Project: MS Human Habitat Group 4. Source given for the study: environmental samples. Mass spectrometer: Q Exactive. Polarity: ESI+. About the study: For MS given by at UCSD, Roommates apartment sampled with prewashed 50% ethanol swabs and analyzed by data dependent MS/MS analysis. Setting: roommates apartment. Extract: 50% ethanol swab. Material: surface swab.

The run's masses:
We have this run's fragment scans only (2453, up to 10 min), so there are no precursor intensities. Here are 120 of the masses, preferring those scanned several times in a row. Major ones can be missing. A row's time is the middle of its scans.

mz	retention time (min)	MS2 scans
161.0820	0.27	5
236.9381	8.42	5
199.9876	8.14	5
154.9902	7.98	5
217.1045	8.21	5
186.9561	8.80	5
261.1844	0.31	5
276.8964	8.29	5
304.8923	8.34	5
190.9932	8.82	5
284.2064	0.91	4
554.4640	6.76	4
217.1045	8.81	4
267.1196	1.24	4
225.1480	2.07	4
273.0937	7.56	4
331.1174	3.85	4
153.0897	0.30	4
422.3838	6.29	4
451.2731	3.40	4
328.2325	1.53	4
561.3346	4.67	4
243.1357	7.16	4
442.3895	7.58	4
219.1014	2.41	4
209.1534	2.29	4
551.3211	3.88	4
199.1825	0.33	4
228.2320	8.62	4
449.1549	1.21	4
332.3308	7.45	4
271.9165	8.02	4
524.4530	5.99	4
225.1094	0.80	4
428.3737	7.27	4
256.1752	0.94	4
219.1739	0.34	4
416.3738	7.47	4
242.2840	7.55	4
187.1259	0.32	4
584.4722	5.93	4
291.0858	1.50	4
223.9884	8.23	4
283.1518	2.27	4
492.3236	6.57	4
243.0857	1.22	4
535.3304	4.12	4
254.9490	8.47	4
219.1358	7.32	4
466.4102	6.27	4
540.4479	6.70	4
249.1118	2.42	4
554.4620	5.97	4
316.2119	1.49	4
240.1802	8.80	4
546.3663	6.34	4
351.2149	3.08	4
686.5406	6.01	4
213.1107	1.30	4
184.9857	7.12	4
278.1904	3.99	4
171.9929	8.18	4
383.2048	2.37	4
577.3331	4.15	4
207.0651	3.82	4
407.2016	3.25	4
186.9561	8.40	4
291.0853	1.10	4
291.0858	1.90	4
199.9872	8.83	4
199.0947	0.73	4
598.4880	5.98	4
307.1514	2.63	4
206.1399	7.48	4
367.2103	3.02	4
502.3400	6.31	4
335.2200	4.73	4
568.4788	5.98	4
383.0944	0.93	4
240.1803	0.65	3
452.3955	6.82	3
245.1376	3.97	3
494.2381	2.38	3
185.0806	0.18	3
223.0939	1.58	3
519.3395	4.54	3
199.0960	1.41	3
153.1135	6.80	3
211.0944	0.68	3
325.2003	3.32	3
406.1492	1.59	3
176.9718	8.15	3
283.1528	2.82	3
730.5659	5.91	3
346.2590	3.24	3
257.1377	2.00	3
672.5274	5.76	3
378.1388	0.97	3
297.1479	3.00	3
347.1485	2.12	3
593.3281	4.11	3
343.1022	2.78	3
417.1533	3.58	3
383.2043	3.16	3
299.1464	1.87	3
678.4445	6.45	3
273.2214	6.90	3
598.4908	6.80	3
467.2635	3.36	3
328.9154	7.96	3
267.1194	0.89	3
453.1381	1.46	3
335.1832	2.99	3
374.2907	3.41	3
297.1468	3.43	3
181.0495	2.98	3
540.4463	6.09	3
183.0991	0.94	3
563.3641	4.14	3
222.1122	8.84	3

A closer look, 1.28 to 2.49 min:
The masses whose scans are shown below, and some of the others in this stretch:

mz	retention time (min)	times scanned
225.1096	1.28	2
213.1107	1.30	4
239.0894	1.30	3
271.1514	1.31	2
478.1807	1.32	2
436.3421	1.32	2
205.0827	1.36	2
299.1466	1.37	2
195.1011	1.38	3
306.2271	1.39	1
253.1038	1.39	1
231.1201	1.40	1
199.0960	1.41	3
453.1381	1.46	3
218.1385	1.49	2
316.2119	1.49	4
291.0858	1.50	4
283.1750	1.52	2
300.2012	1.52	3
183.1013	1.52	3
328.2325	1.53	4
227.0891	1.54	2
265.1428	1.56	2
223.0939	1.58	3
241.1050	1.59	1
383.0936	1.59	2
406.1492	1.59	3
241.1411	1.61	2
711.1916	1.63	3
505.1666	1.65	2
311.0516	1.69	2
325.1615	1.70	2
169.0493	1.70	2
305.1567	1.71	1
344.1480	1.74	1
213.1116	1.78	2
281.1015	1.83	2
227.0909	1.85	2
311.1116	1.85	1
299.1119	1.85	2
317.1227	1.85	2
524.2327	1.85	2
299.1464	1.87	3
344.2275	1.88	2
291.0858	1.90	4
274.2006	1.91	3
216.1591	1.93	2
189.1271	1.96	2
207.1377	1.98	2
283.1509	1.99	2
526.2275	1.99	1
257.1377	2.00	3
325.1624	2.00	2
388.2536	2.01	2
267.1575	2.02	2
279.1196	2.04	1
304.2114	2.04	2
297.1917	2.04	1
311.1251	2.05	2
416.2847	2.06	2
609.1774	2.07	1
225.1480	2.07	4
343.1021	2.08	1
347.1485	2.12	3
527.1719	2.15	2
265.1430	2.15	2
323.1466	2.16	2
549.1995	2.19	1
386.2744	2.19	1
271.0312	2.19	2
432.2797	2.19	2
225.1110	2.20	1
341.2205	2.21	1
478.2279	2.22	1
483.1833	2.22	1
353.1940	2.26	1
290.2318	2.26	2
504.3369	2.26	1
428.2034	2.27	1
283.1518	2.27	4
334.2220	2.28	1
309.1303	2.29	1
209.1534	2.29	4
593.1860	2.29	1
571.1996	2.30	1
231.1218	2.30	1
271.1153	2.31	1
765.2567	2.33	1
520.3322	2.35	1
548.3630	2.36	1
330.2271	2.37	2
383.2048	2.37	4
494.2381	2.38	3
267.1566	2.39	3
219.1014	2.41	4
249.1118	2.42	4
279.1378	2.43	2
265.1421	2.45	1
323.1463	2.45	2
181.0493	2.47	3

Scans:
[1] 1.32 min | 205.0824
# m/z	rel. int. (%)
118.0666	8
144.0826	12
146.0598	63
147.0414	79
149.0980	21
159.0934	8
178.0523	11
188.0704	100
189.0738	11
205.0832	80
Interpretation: Tentative composition C10H14NaO3+. Much of the strong signal is not assigned to this ion.

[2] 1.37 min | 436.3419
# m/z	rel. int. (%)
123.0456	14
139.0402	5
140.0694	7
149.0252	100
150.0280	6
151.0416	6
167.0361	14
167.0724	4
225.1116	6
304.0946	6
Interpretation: Tentative composition C26H46NO4+. A better scan would help confirm this.

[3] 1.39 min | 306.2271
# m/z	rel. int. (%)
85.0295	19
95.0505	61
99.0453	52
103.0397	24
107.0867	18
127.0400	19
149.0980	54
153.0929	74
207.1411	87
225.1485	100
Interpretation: Tentative composition C15H32NO5+. This spectrum alone may not be enough to confirm it.

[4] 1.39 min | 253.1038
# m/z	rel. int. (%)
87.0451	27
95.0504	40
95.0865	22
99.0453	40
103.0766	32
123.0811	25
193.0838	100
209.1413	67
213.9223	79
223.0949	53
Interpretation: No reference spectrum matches. No formula scored well. Precursor loses CH2O to 223.0949, C2H4O2 to 193.0838.

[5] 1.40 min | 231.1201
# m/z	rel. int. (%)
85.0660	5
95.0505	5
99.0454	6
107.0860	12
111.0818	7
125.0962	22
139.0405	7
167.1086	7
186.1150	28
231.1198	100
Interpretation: Ion formula C9H20NaO5+; adduct and structure open. This ion alone may not settle the call.

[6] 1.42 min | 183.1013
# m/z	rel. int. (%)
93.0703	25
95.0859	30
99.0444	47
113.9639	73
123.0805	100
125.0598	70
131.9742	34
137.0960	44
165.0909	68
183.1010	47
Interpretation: Likely formula C10H14O3 ([M+H]+, ion C10H15O3+). (p = 0.83).
Peaks: 93.0703 C7H9+ loss of C3H6O3; 95.0859 C7H11+ loss of C3H4O3; 99.0444 C5H7O2+ loss of C5H8O; 125.0598 C7H9O2+ loss of C3H6O; 137.0960 C9H13O+ loss of CH2O2; 165.0909 C10H13O2+ loss of H2O; 183.1010 precursor

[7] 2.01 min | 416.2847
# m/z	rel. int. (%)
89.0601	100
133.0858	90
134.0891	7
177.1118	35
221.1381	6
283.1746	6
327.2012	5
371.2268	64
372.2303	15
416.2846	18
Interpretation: Likely formula C18H38O9 ([M+NH4]+, ion C18H42NO9+). (p = 0.84). Class: Organooxygen compounds.
Ranked candidates for C18H38O9 [M+NH4]+: 0.41 3,6,9,12,15,18,21,24-octaoxahexacosan-1-ol, CCOCCOCCOCCOCCOCCOCCOCCOCCO; 0.59 not listed
Peaks: 89.0601 C4H9O2+; 133.0858 C6H13O3+; 177.1118 C8H17O4+; 221.1381 C10H21O5+; 283.1746 C12H27O7+ loss of C6H15NO2; 327.2012 C14H31O8+ loss of C4H11NO; 371.2268 C16H35O9+ loss of C2H7N; 416.2846 precursor

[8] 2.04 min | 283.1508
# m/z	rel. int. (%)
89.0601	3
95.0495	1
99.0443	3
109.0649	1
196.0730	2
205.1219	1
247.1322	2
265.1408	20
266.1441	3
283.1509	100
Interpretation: Likely formula C13H24O5 ([M+Na]+, ion C13H24NaO5+). (p = 0.84).
Peaks: 89.0601 C4H9O2+ loss of C9H15NaO3; 95.0495 C6H7O+; 99.0443 C5H7O2+ loss of C8H17NaO3; 109.0649 C7H9O+; 205.1219 C13H17O2+; 265.1408 C13H22NaO4+ loss of H2O; 283.1509 precursor

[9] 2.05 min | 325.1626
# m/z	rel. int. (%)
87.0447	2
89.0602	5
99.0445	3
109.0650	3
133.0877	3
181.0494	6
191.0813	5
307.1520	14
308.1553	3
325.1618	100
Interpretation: Likely formula C15H26O6 ([M+Na]+, ion C15H26NaO6+). A better scan would help confirm this. (p = 0.72).
Peaks: 87.0447 C4H7O2+; 89.0602 C4H9O2+; 99.0445 C5H7O2+; 109.0650 C7H9O+; 307.1520 C15H24NaO5+ loss of H2O; 325.1618 precursor

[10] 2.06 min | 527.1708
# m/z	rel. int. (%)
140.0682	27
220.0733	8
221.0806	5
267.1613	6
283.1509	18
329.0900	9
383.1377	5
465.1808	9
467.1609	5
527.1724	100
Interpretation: Ion formula C22H32NaO13+; adduct and structure open. A better scan would help confirm this.

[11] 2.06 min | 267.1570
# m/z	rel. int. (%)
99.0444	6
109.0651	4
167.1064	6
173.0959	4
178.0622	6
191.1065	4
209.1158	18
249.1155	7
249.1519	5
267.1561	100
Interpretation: Tentative composition C13H24NaO4+. This spectrum alone may not be enough to confirm it. (p = 0.70).
Peaks: 99.0444 C5H7O2+ loss of C8H17NaO2; 109.0651 C7H9O+; 167.1064 C10H15O2+; 209.1158 C10H18NaO3+ loss of C3H6O; 267.1561 precursor

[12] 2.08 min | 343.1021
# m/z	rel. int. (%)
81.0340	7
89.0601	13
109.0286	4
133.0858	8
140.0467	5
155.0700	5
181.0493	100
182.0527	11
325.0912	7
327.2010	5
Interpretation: Tentatively COc1cc(C(=O)OCC2OC(O)C(O)C(O)C2O)cc(OC)c1O or a related isomer (C15H20O10, [M+H-H2O]+). (p = 0.51).
Ranked candidates for C15H20O10 [M+H-H2O]+: 0.37 COc1cc(C(=O)OCC2OC(O)C(O)C(O)C2O)cc(OC)c1O; 0.09 Benzoic acid + 1O, 2MeO, O-Hex, COc1cc(C(=O)OC2OC(CO)C(O)C(O)C2O)cc(OC)c1O; 0.54 not listed
Peaks: 81.0340 C5H5O+; 89.0601 C4H9O2+; 133.0858 C6H13O3+; 155.0700 C8H11O3+ loss of C7H8O6; 181.0493 C9H9O4+ loss of C6H10O5; 325.0912 C15H17O8+ loss of H2O

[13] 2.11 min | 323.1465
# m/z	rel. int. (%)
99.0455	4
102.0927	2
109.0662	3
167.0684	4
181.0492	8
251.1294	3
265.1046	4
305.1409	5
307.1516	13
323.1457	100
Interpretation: Tentative composition C15H24NaO6+. A better scan would help confirm this.

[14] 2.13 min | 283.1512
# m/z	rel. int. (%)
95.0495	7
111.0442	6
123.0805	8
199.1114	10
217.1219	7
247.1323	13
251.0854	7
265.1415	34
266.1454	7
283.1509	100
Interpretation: Likely formula C13H24O5 ([M+Na]+, ion C13H24NaO5+). A better scan would help confirm this. (p = 0.78).
Peaks: 95.0495 C6H7O+; 111.0442 C6H7O2+; 265.1415 C13H22NaO4+ loss of H2O; 283.1509 precursor

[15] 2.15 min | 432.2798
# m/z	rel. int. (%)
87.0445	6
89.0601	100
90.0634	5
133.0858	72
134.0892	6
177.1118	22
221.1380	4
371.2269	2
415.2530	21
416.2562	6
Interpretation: [M+NH4]+ of C18H38O10, probably Nonaethylene glycol, OCCOCCOCCOCCOCCOCCOCCOCCOCCO. (p = 0.88). Class: Organooxygen compounds.
Ranked candidates for C18H38O10 [M+NH4]+: 0.88 Nonaethylene glycol, OCCOCCOCCOCCOCCOCCOCCOCCOCCO; 0.12 not listed
Peaks: 87.0445 C4H7O2+; 89.0601 C4H9O2+ from *CCOCCO; 133.0858 C6H13O3+ from *CCOCCOCCO; 177.1118 C8H17O4+ from *CCOCCOCCOCCO; 221.1380 C10H21O5+ from *CCOCCOCCOCCOCCO; 415.2530 C18H39O10+ loss of NH3

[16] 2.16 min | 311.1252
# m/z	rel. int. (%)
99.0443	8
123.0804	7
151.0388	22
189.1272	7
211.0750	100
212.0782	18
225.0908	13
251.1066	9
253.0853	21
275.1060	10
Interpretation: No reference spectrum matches. Candidate ion formulas, none certain: C17H20NaO4+, score 0.08. Small ions: 99.0443 C5H7O2+.

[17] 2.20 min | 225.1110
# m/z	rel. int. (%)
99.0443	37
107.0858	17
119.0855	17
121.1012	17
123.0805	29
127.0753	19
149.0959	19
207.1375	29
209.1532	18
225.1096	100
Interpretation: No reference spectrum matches. No formula scored well. Small ions: 149.0959 C10H13O+, 127.0753 C7H11O2+, 121.1012 C9H13+, 119.0855 C9H11+, 107.0858 C8H11+, 99.0443 C5H7O2+.

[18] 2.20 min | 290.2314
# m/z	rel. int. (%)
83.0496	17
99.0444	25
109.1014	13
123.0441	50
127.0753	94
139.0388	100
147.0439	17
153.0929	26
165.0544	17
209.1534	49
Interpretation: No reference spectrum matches. No formula scored well. Small ions: 83.0496 C5H7O+.

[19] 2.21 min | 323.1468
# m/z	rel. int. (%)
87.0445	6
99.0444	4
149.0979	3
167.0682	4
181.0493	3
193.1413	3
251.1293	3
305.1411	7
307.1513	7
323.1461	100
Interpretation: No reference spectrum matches. No formula scored well. Small ions: 99.0444 C5H7O2+, 87.0445 C4H7O2+.

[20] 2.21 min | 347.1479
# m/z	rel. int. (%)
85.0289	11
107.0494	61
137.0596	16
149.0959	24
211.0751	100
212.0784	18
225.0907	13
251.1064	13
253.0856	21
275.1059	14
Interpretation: Tentatively Oc1ccc2cc1-c1cc(ccc1O)CC(O)C(O)CC(O)C(O)C2 or a related isomer (C19H22O6, [M+H]+). (p = 0.51).
Ranked candidates for C19H22O6 [M+H]+: 0.35 Oc1ccc2cc1-c1cc(ccc1O)CC(O)C(O)CC(O)C(O)C2; 0.10 Oc1ccc2cc1-c1cc(ccc1O)CC(O)C(O)C(O)CC(O)C2; 0.55 not listed
Peaks: 85.0289 C4H5O2+; 107.0494 C7H7O+; 137.0596 C8H9O2+; 149.0959 C10H13O+ loss of C9H10O5; 211.0751 C14H11O2+ loss of C5H12O4; 225.0907 C15H13O2+ loss of C4H10O4; 251.1064 C17H15O2+; 253.0856 C16H13O3+; 275.1059 C19H15O2+

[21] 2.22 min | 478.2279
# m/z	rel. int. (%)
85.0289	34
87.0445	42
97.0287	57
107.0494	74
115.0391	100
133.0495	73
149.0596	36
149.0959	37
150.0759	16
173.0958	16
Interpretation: [M+NH4]+ of C21H32O11; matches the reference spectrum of CC(CCc1ccc(O)cc1)OC1OC(COC2OCC(O)(CO)C2O)C(O)C(O)C1O. Regioisomers cannot be ruled out by MS2.
Peaks: 85.0289 C4H5O2+; 87.0445 C4H7O2+; 97.0287 C5H5O2+; 107.0494 C7H7O+; 115.0391 C5H7O3+; 133.0495 C5H9O4+; 149.0596 C9H9O2+; 149.0959 C10H13O+; 150.0759 C5H12NO4+; 173.0958 C12H13O+

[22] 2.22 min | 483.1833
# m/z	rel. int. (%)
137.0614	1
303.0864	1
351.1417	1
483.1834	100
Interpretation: Elutes with scan 21, and together they fit one molecule, C21H32O11, as [M+NH4]+ there and [M+Na]+ here. So this ion is probably C21H32NaO11+.

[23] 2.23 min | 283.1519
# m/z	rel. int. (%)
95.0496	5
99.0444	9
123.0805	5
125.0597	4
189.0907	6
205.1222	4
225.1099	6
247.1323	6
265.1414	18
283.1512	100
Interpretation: Tentative composition C13H24NaO5+. A better scan would help confirm this. (p = 0.76).
Peaks: 95.0496 C6H7O+; 99.0444 C5H7O2+ loss of C8H17NaO3; 125.0597 C7H9O2+; 205.1222 C13H17O2+; 225.1099 C10H18NaO4+ loss of C3H6O; 265.1414 C13H22NaO4+ loss of H2O; 283.1512 precursor

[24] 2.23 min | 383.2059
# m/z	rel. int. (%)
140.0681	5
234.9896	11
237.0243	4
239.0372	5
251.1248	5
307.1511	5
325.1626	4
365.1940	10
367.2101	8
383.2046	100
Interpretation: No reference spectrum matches. No formula scored well.

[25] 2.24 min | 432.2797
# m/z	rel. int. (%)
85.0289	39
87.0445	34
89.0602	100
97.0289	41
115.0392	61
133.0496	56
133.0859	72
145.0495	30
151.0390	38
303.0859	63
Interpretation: [M+NH4]+ of C18H38O10; best candidate, uncertain: Nonaethylene glycol, OCCOCCOCCOCCOCCOCCOCCOCCOCCO. (p = 0.69).
Ranked candidates for C18H38O10 [M+NH4]+: 0.69 Nonaethylene glycol, OCCOCCOCCOCCOCCOCCOCCOCCOCCO; 0.31 not listed
Peaks: 85.0289 C4H5O2+; 87.0445 C4H7O2+; 89.0602 C4H9O2+; 97.0289 C5H5O2+; 115.0392 C5H7O3+; 133.0496 C5H9O4+; 133.0859 C6H13O3+; 145.0495 C6H9O4+; 151.0390 C8H7O3+

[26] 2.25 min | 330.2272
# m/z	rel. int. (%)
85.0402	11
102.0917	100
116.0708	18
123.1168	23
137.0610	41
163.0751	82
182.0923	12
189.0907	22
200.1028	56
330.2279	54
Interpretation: Likely formula C17H31NO5 ([M+H]+, ion C17H32NO5+). A better scan would help confirm this. (p = 0.84).
Ranked candidates for C17H31NO5 [M+H]+: 0.16 CCOC(=O)CCC(=O)OC1CC(C)(C)N(CCO)C(C)(C)C1 (in silico); 0.03 CCOC(=O)CCC(=O)OC(C)N1C(C)(C)CC(O)CC1(C)C; 0.81 not listed
Peaks: 102.0917 C5H12NO+; 116.0708 C5H10NO2+; 123.1168 C9H15+; 163.0751 C10H11O2+; 330.2279 precursor

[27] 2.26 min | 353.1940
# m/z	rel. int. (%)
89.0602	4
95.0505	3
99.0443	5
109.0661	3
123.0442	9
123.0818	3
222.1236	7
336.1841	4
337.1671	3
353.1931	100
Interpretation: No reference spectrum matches. No formula scored well. Small ions: 123.0442 C7H7O2+, 99.0443 C5H7O2+, 89.0602 C4H9O2+. Often a marker: 89.0602 (polyethylene glycol unit); isomers are possible.

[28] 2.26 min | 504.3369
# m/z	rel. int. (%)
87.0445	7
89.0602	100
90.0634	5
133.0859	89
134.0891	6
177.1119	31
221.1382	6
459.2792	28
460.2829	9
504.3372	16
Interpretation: [M+NH4]+ of C22H46O11; best candidate, uncertain: CCOCCOCCOCCOCCOCCOCCOCCOCCOCCOCCO. (p = 0.64).
Ranked candidates for C22H46O11 [M+NH4]+: 0.64 CCOCCOCCOCCOCCOCCOCCOCCOCCOCCOCCO; 0.03 OCCOCCOCCOCCOCCCCOCCOCCOCCOCCOCCO; 0.33 not listed
Peaks: 87.0445 C4H7O2+; 89.0602 C4H9O2+; 133.0859 C6H13O3+; 177.1119 C8H17O4+; 221.1382 C10H21O5+; 459.2792 C20H43O11+ loss of C2H7N; 504.3372 precursor

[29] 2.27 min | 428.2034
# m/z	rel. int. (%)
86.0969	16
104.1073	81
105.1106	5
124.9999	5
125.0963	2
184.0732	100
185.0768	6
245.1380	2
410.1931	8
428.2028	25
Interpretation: Likely the lipid LPC 9:1;O2 (C17H34NO9P, [M+H]+). (p = 0.77).
Peaks: 86.0969 C5H12N+; 104.1073 C5H14NO+; 124.9999 C2H6O4P+; 184.0732 C5H15NO4P+; 410.1931 C17H33NO8P+ loss of H2O; 428.2028 precursor

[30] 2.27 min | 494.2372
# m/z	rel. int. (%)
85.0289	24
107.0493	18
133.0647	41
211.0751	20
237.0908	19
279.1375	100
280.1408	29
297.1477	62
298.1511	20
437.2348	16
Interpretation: Likely formula C25H32O9 ([M+NH4]+, ion C25H36NO9+). (p = 0.96).
Peaks: 85.0289 C4H5O2+; 107.0493 C7H7O+; 133.0647 C9H9O+; 211.0751 C14H11O2+; 237.0908 C16H13O2+; 297.1477 C19H21O3+ loss of C6H15NO6

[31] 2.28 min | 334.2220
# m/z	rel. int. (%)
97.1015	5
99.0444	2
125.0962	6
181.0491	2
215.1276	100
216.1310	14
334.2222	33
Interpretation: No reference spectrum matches. Candidate ion formulas, none certain: C16H32NO6+, score 0.82. Under C16H32NO6+: peaks explained: 215.1276 C11H19O4+, 97.1015 C7H13+.

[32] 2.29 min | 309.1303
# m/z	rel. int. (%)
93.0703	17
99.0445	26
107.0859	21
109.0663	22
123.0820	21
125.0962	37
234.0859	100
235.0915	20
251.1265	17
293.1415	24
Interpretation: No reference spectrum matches. No formula scored well. Small ions: 107.0859 C8H11+, 99.0445 C5H7O2+, 93.0703 C7H9+.

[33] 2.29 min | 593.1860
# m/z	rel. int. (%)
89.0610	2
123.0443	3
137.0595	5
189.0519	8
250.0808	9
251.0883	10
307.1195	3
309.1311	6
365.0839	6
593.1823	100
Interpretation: Tentative composition C26H34NaO14+. A better scan would help confirm this. (p = 0.69).
Peaks: 123.0443 C7H7O2+; 137.0595 C8H9O2+; 189.0519 C9H10NaO3+; 250.0808 C11H15NaO5+•; 251.0883 C11H16NaO5+; 309.1311 C14H22NaO6+; 365.0839 C15H18NaO9+; 593.1823 precursor

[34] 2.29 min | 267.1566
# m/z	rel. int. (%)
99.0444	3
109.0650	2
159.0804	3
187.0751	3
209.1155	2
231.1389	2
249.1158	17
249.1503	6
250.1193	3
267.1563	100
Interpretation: Tentative composition C13H24NaO4+. A better scan would help confirm this.

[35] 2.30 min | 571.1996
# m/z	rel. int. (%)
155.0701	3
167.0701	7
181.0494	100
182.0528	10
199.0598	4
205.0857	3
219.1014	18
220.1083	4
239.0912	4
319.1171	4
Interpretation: Likely formula C26H34O14 ([M+H]+, ion C26H35O14+). (p = 0.88).
Peaks: 167.0701 C9H11O3+; 181.0494 C9H9O4+; 199.0598 C9H11O5+; 219.1014 C13H15O3+

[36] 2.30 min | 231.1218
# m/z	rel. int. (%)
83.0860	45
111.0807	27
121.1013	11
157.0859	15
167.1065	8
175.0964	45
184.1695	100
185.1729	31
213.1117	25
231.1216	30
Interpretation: Likely formula C11H18O5 ([M+H]+, ion C11H19O5+). (p = 0.81).
Ranked candidates for C11H18O5 [M+H]+: 0.23 8-(oxiran-2-ylmethoxy)-8-oxooctanoic acid, O=C(O)CCCCCCC(=O)OCC1CO1; 0.77 not listed
Peaks: 83.0860 C6H11+ loss of C5H8O5; 111.0807 C7H11O+ loss of C4H8O4; 121.1013 C9H13+ loss of C2H6O5; 157.0859 C8H13O3+ loss of C3H6O2; 167.1065 C10H15O2+ loss of CH2O2 + H2O; 175.0964 C8H15O4+ loss of C3H4O; 213.1117 C11H17O4+ loss of H2O; 231.1216 precursor

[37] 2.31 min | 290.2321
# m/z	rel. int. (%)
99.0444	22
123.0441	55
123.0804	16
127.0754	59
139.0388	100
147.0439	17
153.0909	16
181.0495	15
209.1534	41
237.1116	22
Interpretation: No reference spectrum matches. No formula scored well.

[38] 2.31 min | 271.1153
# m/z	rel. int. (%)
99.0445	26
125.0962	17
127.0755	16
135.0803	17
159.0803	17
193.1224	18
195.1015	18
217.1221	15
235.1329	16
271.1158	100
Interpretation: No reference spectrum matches. No formula scored well. Small ions: 135.0803 C9H11O+, 127.0755 C7H11O2+, 99.0445 C5H7O2+.

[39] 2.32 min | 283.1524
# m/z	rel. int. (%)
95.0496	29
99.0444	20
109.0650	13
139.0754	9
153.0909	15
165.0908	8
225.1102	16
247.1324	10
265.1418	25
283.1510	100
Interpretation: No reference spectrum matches. No formula scored well. Precursor loses H2O to 265.1418, 2 H2O to 247.1324. Small ions: 109.0650 C7H9O+, 99.0444 C5H7O2+, 95.0496 C6H7O+.

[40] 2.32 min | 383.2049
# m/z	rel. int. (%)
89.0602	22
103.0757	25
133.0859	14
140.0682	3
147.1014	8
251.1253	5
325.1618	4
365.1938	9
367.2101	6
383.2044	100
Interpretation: Tentative composition C18H32NaO7+. A better scan would help confirm this. (p = 0.67).
Peaks: 89.0602 C4H9O2+; 103.0757 C5H11O2+; 133.0859 C6H13O3+; 147.1014 C7H15O3+; 251.1253 C12H20NaO4+ loss of C6H12O3; 325.1618 C15H26NaO6+ loss of C3H6O; 365.1938 C18H30NaO6+ loss of H2O; 383.2044 precursor

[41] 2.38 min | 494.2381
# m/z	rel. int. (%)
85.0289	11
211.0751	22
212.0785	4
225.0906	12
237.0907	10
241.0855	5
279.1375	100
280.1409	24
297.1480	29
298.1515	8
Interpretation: Likely formula C25H32O9 ([M+NH4]+, ion C25H36NO9+).

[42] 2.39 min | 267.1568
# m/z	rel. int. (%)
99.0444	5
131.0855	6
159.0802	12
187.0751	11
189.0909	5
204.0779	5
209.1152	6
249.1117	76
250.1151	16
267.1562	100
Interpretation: Tentative composition C13H24NaO4+. A better scan would help confirm this.

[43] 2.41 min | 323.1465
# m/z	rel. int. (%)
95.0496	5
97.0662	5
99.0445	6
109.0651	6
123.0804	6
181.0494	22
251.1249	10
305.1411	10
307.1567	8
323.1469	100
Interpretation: Likely formula C15H24O6 ([M+Na]+, ion C15H24NaO6+). A better scan would help confirm this. (p = 0.71).
Peaks: 95.0496 C6H7O+; 99.0445 C5H7O2+; 109.0651 C7H9O+; 181.0494 C9H9O4+; 251.1249 C12H20NaO4+ loss of C3H4O2; 323.1469 precursor

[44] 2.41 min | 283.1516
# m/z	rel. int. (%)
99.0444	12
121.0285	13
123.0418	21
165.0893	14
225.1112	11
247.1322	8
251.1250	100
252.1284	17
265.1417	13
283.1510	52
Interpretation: Tentative composition C13H24NaO5+. A better scan would help confirm this. (p = 0.74).
Peaks: 99.0444 C5H7O2+ loss of C8H17NaO3; 121.0285 C7H5O2+; 123.0418 C5H8NaO2+ loss of C8H16O3; 165.0893 C8H14NaO2+ loss of C5H10O3; 251.1250 C12H20NaO4+ loss of CH4O; 265.1417 C13H22NaO4+ loss of H2O; 283.1510 precursor

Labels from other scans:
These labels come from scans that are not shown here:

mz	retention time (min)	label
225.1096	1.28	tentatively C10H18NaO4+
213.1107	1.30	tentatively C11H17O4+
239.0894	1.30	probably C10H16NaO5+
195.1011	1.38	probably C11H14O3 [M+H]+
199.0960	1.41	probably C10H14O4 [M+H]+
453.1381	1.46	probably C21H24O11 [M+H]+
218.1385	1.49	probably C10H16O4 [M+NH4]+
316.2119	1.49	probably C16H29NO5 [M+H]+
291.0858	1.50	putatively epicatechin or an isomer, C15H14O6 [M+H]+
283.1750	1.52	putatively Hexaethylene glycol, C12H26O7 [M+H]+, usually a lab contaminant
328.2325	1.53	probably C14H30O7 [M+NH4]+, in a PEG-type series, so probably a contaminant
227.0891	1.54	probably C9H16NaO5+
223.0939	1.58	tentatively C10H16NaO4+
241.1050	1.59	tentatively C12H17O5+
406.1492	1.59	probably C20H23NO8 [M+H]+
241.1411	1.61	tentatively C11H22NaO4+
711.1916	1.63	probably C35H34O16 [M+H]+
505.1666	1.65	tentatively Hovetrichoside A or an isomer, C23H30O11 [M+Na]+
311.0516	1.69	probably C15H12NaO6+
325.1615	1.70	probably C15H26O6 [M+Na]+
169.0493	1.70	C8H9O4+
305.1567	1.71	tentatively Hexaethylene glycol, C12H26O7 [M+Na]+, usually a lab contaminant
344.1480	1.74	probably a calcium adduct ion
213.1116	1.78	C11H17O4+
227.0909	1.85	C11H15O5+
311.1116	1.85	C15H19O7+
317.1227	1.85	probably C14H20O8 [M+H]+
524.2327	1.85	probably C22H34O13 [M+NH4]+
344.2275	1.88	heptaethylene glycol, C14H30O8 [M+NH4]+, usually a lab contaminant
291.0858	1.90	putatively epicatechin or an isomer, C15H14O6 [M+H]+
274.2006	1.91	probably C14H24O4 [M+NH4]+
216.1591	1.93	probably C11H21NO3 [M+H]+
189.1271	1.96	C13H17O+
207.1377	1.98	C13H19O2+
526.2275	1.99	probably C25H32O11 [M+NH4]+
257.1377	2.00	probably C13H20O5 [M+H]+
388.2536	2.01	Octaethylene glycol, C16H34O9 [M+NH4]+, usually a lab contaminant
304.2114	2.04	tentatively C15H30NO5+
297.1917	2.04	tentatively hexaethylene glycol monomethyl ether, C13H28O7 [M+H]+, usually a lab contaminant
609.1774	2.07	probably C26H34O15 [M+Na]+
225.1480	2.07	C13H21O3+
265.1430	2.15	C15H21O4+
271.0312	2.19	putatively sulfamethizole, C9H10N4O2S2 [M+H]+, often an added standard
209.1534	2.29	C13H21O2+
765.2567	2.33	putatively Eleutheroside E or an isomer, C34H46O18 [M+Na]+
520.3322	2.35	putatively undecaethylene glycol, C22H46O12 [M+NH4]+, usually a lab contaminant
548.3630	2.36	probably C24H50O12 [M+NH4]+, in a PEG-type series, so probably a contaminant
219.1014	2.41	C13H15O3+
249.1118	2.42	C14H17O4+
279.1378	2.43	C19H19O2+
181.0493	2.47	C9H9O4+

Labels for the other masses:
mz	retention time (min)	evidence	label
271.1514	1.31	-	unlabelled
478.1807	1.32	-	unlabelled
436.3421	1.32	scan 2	tentatively C26H46NO4+
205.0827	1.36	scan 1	tentatively C10H14NaO3+ (the spectrum may be mixed)
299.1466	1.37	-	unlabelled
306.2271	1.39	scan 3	tentatively C15H32NO5+
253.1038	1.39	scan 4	unlabelled
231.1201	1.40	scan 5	probably C9H20NaO5+
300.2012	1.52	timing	probably [M+NH4]+ of the molecule that gives 283.1750 (putatively Hexaethylene glycol), usually a lab contaminant
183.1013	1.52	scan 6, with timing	probably [M+H-H2O]+ of the molecule that gives 218.1385 (C10H16O4)
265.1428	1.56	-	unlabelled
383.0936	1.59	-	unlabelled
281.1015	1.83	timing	probably [M+H-2H2O]+ of the molecule that gives 317.1227 (C14H20O8)
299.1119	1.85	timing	probably [M+H-H2O]+ of the molecule that gives 317.1227 (C14H20O8)
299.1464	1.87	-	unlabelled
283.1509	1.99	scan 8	probably C13H24O5 [M+Na]+
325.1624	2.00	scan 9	probably C15H26O6 [M+Na]+
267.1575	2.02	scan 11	tentatively C13H24NaO4+
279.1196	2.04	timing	probably [M+Na]+ of the molecule that gives 257.1377 (C13H20O5)
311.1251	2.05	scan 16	unlabelled
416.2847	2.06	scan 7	probably C18H38O9 [M+NH4]+, in a PEG-type series, so probably a contaminant
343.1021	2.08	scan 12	tentatively COc1cc(C(=O)OCC2OC(O)C(O)C(O)C2O)cc(OC)c1O or an isomer, C15H20O10 [M+H-H2O]+
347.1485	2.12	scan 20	tentatively Oc1ccc2cc1-c1cc(ccc1O)CC(O)C(O)CC(O)C(O)C2 or an isomer, C19H22O6 [M+H]+
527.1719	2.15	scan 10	probably C22H32NaO13+
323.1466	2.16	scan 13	tentatively C15H24NaO6+
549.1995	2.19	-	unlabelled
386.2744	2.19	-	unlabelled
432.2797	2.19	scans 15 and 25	likely Nonaethylene glycol, C18H38O10 [M+NH4]+, usually a lab contaminant
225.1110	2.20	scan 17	unlabelled
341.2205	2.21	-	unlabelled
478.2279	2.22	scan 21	putatively CC(CCc1ccc(O)cc1)OC1OC(COC2OCC(O)(CO)C2O)C(O)C(O)C1O or an isomer, C21H32O11 [M+NH4]+
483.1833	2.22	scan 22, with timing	probably [M+Na]+ of the molecule that gives 478.2279 (C21H32O11)
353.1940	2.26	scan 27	unlabelled
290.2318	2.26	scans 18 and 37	unlabelled
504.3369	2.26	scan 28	tentatively CCOCCOCCOCCOCCOCCOCCOCCOCCOCCOCCO, C22H46O11 [M+NH4]+, usually a lab contaminant
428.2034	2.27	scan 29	likely LPC 9:1;O2, C17H34NO9P [M+H]+
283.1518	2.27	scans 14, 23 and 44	probably C13H24O5 [M+Na]+
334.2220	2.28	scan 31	unlabelled
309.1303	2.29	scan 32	unlabelled
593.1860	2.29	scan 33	tentatively C26H34NaO14+
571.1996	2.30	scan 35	probably C26H34O14 [M+H]+
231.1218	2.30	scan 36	probably C11H18O5 [M+H]+
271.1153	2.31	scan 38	unlabelled
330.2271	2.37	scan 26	probably C17H31NO5 [M+H]+
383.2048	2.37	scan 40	tentatively C18H32NaO7+
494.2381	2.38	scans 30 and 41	probably C25H32O9 [M+NH4]+
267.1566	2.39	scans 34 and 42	tentatively C13H24NaO4+
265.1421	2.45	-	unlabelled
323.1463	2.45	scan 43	probably C15H24O6 [M+Na]+

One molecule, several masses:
- At 1.49 min, 2 masses probably come from one molecule, C10H16O4: 218.1385 [M+NH4]+ and 183.1013 [M+H-H2O]+.
- At 1.52 min, 2 masses probably come from one molecule, putatively Hexaethylene glycol (C12H26O7), usually a lab contaminant: 283.1750 [M+H]+ and 300.2012 [M+NH4]+.
- At 1.85 min, 3 masses probably come from one molecule, C14H20O8: 317.1227 [M+H]+, 299.1119 [M+H-H2O]+ and 281.1015 [M+H-2H2O]+.
- At 2.00 min, 2 masses probably come from one molecule, C13H20O5: 257.1377 [M+H]+ and 279.1196 [M+Na]+.
- At 2.22 min, 2 masses probably come from one molecule, putatively CC(CCc1ccc(O)cc1)OC1OC(COC2OCC(O)(CO)C2O)C(O)C(O)C1O or an isomer (C21H32O11): 478.2279 [M+NH4]+ and 483.1833 [M+Na]+.